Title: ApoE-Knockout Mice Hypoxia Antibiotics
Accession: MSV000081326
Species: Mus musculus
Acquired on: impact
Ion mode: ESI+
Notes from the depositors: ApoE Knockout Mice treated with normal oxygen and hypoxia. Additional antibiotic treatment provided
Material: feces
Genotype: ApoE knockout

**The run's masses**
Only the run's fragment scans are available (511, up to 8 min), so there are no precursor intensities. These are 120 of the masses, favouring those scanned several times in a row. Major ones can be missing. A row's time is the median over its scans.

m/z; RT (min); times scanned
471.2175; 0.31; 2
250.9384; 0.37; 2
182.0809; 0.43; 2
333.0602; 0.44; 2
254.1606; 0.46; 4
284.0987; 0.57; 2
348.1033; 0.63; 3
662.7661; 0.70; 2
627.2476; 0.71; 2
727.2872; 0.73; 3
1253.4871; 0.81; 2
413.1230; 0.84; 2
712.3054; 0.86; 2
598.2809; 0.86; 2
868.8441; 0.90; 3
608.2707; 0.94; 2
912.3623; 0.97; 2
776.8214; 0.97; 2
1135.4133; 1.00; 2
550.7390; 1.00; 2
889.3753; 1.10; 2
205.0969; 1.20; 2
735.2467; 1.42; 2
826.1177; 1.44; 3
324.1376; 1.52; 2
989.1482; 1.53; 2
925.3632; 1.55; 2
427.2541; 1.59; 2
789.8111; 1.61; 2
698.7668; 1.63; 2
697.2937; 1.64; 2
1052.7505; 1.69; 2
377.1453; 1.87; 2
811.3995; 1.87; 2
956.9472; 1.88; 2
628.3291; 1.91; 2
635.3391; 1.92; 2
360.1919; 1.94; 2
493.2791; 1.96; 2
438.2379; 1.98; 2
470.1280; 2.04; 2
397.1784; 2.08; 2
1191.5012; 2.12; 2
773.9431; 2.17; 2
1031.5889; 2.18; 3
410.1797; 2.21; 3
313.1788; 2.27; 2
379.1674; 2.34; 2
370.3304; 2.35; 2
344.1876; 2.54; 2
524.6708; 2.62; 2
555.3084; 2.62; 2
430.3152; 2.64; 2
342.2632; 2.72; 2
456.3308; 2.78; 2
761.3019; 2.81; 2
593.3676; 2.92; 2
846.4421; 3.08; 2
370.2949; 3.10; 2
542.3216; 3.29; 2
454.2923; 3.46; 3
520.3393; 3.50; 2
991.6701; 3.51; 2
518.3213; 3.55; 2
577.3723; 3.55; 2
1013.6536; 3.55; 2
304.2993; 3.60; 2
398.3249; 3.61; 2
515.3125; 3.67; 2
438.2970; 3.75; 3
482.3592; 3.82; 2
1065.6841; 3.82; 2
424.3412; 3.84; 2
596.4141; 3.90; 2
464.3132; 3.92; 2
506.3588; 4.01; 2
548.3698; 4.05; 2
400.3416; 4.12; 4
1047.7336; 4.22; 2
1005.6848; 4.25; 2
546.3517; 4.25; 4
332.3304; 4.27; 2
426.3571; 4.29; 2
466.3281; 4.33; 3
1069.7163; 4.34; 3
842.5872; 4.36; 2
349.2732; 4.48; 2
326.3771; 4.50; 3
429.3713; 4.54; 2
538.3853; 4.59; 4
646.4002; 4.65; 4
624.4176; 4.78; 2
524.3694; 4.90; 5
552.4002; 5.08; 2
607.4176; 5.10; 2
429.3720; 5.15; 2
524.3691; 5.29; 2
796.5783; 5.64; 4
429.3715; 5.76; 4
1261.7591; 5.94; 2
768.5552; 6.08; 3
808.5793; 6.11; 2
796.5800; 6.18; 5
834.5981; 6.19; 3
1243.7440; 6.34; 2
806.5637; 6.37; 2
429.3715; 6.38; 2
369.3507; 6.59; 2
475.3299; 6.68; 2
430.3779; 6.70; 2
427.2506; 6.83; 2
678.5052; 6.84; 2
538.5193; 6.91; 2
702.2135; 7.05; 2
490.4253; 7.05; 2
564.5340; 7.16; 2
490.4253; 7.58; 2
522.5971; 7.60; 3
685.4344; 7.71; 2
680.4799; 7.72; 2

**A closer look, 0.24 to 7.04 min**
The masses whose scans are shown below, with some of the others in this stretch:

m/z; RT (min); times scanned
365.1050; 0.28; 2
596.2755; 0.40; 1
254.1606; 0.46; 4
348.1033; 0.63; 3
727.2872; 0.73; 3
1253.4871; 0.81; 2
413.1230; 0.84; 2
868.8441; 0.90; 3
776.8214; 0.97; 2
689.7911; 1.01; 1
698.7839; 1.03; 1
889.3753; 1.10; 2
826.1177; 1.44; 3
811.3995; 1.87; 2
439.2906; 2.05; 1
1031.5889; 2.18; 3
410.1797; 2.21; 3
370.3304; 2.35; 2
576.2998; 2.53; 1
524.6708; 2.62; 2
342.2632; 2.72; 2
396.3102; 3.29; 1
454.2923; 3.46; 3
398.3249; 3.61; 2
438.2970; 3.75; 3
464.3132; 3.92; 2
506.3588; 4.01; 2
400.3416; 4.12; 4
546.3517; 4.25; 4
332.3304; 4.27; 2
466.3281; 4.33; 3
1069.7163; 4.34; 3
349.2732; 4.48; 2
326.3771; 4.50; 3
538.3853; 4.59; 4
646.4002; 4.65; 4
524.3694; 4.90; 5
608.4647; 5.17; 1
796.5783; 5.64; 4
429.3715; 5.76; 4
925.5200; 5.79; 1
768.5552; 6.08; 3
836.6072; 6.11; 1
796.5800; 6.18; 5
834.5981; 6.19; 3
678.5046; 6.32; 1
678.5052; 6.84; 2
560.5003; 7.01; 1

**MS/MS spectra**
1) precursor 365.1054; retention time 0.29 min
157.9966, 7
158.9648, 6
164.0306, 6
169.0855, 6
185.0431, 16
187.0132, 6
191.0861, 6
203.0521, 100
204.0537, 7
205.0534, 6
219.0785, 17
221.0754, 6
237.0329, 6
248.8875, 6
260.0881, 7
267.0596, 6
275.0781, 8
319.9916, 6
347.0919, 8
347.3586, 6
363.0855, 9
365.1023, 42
The ion is C12H22NaO11+. Class: Organooxygen compounds.
Peak assignments:
  365.1023 C12H22NaO11+ (precursor)
  347.0919 C12H20NaO10+ loss of H2O
  203.0521 C6H12NaO6+ loss of C6H10O5
  185.0431 C8H9O5+
  169.0855 C9H13O3+

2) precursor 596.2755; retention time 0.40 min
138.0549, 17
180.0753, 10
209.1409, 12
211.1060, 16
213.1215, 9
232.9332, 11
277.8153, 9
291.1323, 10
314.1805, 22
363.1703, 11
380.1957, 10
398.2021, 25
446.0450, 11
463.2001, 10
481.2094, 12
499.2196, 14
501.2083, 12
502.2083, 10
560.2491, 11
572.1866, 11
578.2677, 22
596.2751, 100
Formula only (level 4): C30H35F2N7O4, [M+H]+.
Peak assignments:
  596.2751 C30H36F2N7O4+ (precursor)
  578.2677 C30H34F2N7O3+ loss of H2O
  560.2491 C30H33FN6O4+•
  502.2083 C27H27FN6O3+•
  501.2083 C29H27F2N4O2+
  499.2196 C28H29N5O4+•
  314.1805 C13H24N5O4+
  291.1323 C15H19N2O4+
  213.1215 C10H17N2O3+
  211.1060 C10H15N2O3+
  180.0753 C8H10N3O2+

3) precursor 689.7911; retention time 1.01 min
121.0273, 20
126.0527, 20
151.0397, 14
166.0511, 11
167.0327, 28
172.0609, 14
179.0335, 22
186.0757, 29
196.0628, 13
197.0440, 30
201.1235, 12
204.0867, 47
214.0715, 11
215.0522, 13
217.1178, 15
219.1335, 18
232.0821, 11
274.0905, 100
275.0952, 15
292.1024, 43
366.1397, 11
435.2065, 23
Formula: undetermined. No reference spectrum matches.

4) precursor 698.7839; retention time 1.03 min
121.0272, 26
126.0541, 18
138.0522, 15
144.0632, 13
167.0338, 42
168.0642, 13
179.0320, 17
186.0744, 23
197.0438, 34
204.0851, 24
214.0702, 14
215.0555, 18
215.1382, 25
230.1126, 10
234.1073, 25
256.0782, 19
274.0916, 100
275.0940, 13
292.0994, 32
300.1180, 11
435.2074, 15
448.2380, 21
Formula: undetermined. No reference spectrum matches.

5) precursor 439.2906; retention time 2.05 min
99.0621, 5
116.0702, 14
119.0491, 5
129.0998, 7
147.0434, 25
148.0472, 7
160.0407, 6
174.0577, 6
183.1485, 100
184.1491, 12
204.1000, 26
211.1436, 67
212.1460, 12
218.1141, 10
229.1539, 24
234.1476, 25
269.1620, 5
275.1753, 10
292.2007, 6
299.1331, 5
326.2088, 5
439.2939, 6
C22H39N4O5+; most likely C22H38N4O5 as [M+H]+. No structure assigned.
Peak assignments:
  439.2939 C22H39N4O5+ (precursor)
  299.1331 C12H19N4O5+ loss of C10H20
  292.2007 C16H26N3O2+ loss of C6H13NO3
  275.1753 C16H23N2O2+ loss of C6H16N2O3
  234.1476 C14H20NO2+
  229.1539 C11H21N2O3+
  211.1436 C11H19N2O2+
  183.1485 C10H19N2O+
  147.0434 C9H7O2+
  119.0491 C8H7O+
  116.0702 C5H10NO2+
Possible structures for C22H38N4O5 [M+H]+ (probability):
  0.04 CCC(C)C(N)C(=O)N1CCCC1C(=O)NC(CC(C)C)C(=O)N1CCCC1C(=O)O (in silico)
  0.04 CC(C)CC(N)C(=O)N1CCCC1C(=O)NC(CC(C)C)C(=O)N1CCCC1C(=O)O (in silico)
  0.03 CCC(C)C(N)C(=O)N1CCCC1C(=O)NC(C(=O)N1CCCC1C(=O)O)C(C)CC (in silico)
  0.89 none of these

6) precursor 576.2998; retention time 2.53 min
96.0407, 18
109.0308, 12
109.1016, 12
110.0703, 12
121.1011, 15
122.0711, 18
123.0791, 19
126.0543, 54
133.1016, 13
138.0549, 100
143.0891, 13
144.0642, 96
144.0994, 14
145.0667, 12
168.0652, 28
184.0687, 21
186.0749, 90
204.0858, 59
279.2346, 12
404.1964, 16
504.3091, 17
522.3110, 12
The ion is C27H46NO12+.
Peak assignments:
  204.0858 C8H14NO5+
  186.0749 C8H12NO4+
  168.0652 C8H10NO3+
  144.0642 C6H10NO3+
  138.0549 C7H8NO2+
  133.1016 C10H13+
  126.0543 C6H8NO2+
  123.0791 C8H11O+
  122.0711 C8H10O+•
  121.1011 C9H13+
  109.1016 C8H13+

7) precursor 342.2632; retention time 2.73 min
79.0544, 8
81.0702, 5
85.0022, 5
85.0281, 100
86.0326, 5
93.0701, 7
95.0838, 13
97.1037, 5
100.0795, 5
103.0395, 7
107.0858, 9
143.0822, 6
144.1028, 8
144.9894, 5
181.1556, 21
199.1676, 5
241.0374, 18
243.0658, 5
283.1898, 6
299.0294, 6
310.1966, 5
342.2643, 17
The ion is C19H36NO4+. Class: Fatty Acyls.
Peak assignments:
  342.2643 C19H36NO4+ (precursor)
  283.1898 C16H27O4+ loss of C3H9N
  199.1676 C12H23O2+ loss of C7H13NO2
  107.0858 C8H11+
  103.0395 C4H7O3+
  93.0701 C7H9+
  85.0281 C4H5O2+
  81.0702 C6H9+
  79.0544 C6H7+

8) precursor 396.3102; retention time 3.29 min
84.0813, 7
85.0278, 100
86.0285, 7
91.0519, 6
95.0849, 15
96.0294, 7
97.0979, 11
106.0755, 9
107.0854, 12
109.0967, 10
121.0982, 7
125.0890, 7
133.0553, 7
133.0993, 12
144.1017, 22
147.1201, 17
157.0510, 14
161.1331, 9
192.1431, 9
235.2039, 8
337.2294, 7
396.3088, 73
The ion is C23H42NO4+.
Peak assignments:
  396.3088 C23H42NO4+ (precursor)
  235.2039 C16H27O+ loss of C7H15NO3
  144.1017 C7H14NO2+
  107.0854 C8H11+
  96.0294 CH6NO4+
  95.0849 C7H11+
  85.0278 C4H5O2+
  84.0813 C5H10N+

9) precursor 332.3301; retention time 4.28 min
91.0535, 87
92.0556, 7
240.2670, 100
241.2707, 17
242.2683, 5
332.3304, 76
The ion is C23H42N+.
Peak assignments:
  332.3304 C23H42N+ (precursor)
  240.2670 C16H34N+ loss of C7H8
  91.0535 C7H7+

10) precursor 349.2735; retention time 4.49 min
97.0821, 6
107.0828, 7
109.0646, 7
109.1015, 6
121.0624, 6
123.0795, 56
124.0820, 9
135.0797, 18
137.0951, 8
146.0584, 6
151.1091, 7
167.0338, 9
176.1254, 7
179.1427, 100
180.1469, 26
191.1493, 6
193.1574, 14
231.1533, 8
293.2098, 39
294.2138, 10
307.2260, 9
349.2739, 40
The ion is C22H37O3+.
Peak assignments:
  349.2739 C22H37O3+ (precursor)
  307.2260 C19H31O3+ loss of C3H6
  293.2098 C18H29O3+ loss of C4H8
  193.1574 C13H21O+ loss of C9H16O2
  179.1427 C12H19O+ loss of C10H18O2
  137.0951 C9H13O+
  135.0797 C9H11O+
  123.0795 C8H11O+
  109.1015 C8H13+
  109.0646 C7H9O+
Possible structures for C22H36O3 [M+H]+ (probability):
  0.23 12,15-Epoxy-13,14-dimethyleicosa-10,12,14-trienoic acid, CCCCCc1oc(C=CCCCCCCCCC(=O)O)c(C)c1C
  0.17 CCCC=Cc1oc(CCCCCCCCCCC(=O)O)c(C)c1C
  0.60 none of these

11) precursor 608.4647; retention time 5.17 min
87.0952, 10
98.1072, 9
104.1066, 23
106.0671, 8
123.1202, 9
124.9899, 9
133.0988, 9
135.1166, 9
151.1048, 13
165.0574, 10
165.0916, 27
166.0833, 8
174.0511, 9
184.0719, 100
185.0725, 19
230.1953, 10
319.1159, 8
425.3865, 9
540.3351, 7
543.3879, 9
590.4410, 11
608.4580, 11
lysophosphatidylcholine; LPC 24:0; C32H66NO7P; [M+H]+.
Peak assignments:
  608.4580 C32H67NO7P+ (precursor)
  184.0719 C5H15NO4P+
  174.0511 C3H13NO5P+
  135.1166 C10H15+
  104.1066 C5H14NO+

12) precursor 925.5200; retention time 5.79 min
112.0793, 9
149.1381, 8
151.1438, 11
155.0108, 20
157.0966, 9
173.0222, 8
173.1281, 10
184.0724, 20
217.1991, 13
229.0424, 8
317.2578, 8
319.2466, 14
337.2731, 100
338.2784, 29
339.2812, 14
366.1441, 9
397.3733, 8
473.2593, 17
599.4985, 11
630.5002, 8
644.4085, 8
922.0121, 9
[M+H]+ of C45H82O15P2; probably CCCCCC=CCC=CCCCCCCCC(=O)OCC(O)COP(=O)(O)OCC(O)COP(=O)(O)OCC(O)COC(=O)CCCCCCCC=CCC=CCCCCC or a near isomer. Class: Glycerophospholipids.
Peak assignments:
  599.4985 C39H67O4+
  337.2731 C21H37O3+
  319.2466 C17H35O5+
Possible structures for C45H82O15P2 [M+H]+ (probability):
  0.47 CCCCCC=CCC=CCCCCCCCC(=O)OCC(O)COP(=O)(O)OCC(O)COP(=O)(O)OCC(O)COC(=O)CCCCCCCC=CCC=CCCCCC
  0.07 CCC=CCC=CCC=CCCCCCCCC(=O)OCC(O)COP(=O)(O)OCC(O)COP(=O)(O)OCC(O)COC(=O)CCCCCCCC=CCCCCCCCC
  0.06 CCC=CCC=CCC=CCCCCCCCC(=O)OCC(O)COP(=O)(O)OCC(O)COP(=O)(O)OCC(O)COC(=O)CCCCCCCCCC=CCCCCCC
  0.40 none of these

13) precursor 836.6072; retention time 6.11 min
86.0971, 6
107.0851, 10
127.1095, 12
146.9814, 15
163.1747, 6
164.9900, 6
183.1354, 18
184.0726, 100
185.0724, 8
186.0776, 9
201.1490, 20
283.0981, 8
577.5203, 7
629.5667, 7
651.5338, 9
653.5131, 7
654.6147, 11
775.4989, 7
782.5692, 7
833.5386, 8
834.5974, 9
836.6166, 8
Ion formula probably C46H88NNaO8P+. A better scan would help confirm this.
Peak assignments:
  836.6166 C46H88NNaO8P+ (precursor)
  651.5338 C43H71O4+
  183.1354 C9H20NaO2+
  146.9814 C2H5NaO4P+
  107.0851 C8H11+

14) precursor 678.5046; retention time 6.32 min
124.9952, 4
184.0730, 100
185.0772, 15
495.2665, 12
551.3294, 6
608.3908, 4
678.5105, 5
PC 28:0, C36H72NO8P, [M+H]+; phosphatidylcholine by its class-specific fragments.
Peak assignments:
  678.5105 C36H73NO8P+ (precursor)
  184.0730 C5H15NO4P+

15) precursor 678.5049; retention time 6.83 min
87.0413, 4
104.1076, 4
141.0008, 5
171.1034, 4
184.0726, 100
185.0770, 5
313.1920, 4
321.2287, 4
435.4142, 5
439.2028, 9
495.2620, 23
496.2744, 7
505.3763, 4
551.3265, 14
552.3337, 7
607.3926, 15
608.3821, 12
Lipid: PC 28:0 (C36H72NO8P, [M+H]+). Sum composition; the individual chains are not resolved.
Peak assignments:
  313.1920 C17H30O3P+
  184.0726 C5H15NO4P+

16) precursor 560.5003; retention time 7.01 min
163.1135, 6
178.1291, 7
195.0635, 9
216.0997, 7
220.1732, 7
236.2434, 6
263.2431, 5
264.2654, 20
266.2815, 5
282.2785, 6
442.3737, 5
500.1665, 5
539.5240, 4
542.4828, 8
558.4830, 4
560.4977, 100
Tentatively the lipid Cer 34:1;O2 (C34H67NO3, [M+Na]+).

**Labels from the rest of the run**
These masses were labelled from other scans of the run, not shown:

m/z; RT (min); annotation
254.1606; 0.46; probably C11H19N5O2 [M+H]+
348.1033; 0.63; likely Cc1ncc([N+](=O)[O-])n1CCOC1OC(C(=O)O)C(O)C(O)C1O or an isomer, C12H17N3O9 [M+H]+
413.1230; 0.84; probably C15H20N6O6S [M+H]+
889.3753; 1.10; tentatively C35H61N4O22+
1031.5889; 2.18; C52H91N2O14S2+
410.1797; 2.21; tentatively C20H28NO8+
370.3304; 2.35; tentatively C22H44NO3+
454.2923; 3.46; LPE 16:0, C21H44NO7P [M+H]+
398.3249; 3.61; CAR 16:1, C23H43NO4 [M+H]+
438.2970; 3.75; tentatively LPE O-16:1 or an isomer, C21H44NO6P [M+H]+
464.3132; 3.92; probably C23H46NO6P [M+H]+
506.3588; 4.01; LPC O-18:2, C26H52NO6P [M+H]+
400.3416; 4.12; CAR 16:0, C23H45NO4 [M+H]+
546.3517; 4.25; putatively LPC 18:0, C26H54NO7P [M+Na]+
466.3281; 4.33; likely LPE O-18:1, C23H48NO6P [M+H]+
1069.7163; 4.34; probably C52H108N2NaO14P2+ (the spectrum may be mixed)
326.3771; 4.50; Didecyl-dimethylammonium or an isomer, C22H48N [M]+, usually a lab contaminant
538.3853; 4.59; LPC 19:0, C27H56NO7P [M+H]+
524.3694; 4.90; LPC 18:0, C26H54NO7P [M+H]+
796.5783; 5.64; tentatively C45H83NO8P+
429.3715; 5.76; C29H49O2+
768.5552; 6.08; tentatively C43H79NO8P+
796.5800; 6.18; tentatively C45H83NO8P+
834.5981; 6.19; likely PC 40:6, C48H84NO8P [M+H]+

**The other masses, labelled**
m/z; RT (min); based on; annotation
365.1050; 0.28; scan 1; C12H22NaO11+
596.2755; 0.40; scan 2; probably C30H35F2N7O4 [M+H]+
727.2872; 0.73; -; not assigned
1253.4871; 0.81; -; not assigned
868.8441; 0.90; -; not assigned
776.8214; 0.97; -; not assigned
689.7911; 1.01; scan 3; not assigned
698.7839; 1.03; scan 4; not assigned
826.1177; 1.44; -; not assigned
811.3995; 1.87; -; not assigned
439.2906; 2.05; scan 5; probably C22H38N4O5 [M+H]+
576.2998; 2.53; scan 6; C27H46NO12+
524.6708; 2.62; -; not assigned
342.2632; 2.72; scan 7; C19H36NO4+
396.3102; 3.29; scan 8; C23H42NO4+
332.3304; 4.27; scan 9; C23H42N+
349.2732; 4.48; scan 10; C22H37O3+
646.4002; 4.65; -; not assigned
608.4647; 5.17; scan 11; LPC 24:0, C32H66NO7P [M+H]+
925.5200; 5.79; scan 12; likely CCCCCC=CCC=CCCCCCCCC(=O)OCC(O)COP(=O)(O)OCC(O)COP(=O)(O)OCC(O)COC(=O)CCCCCCCC=CCC=CCCCCC or an isomer, C45H82O15P2 [M+H]+
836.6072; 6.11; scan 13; tentatively C46H88NNaO8P+
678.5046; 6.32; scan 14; PC 28:0, C36H72NO8P [M+H]+
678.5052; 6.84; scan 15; PC 28:0, C36H72NO8P [M+H]+
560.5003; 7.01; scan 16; tentatively Cer 34:1;O2, C34H67NO3 [M+Na]+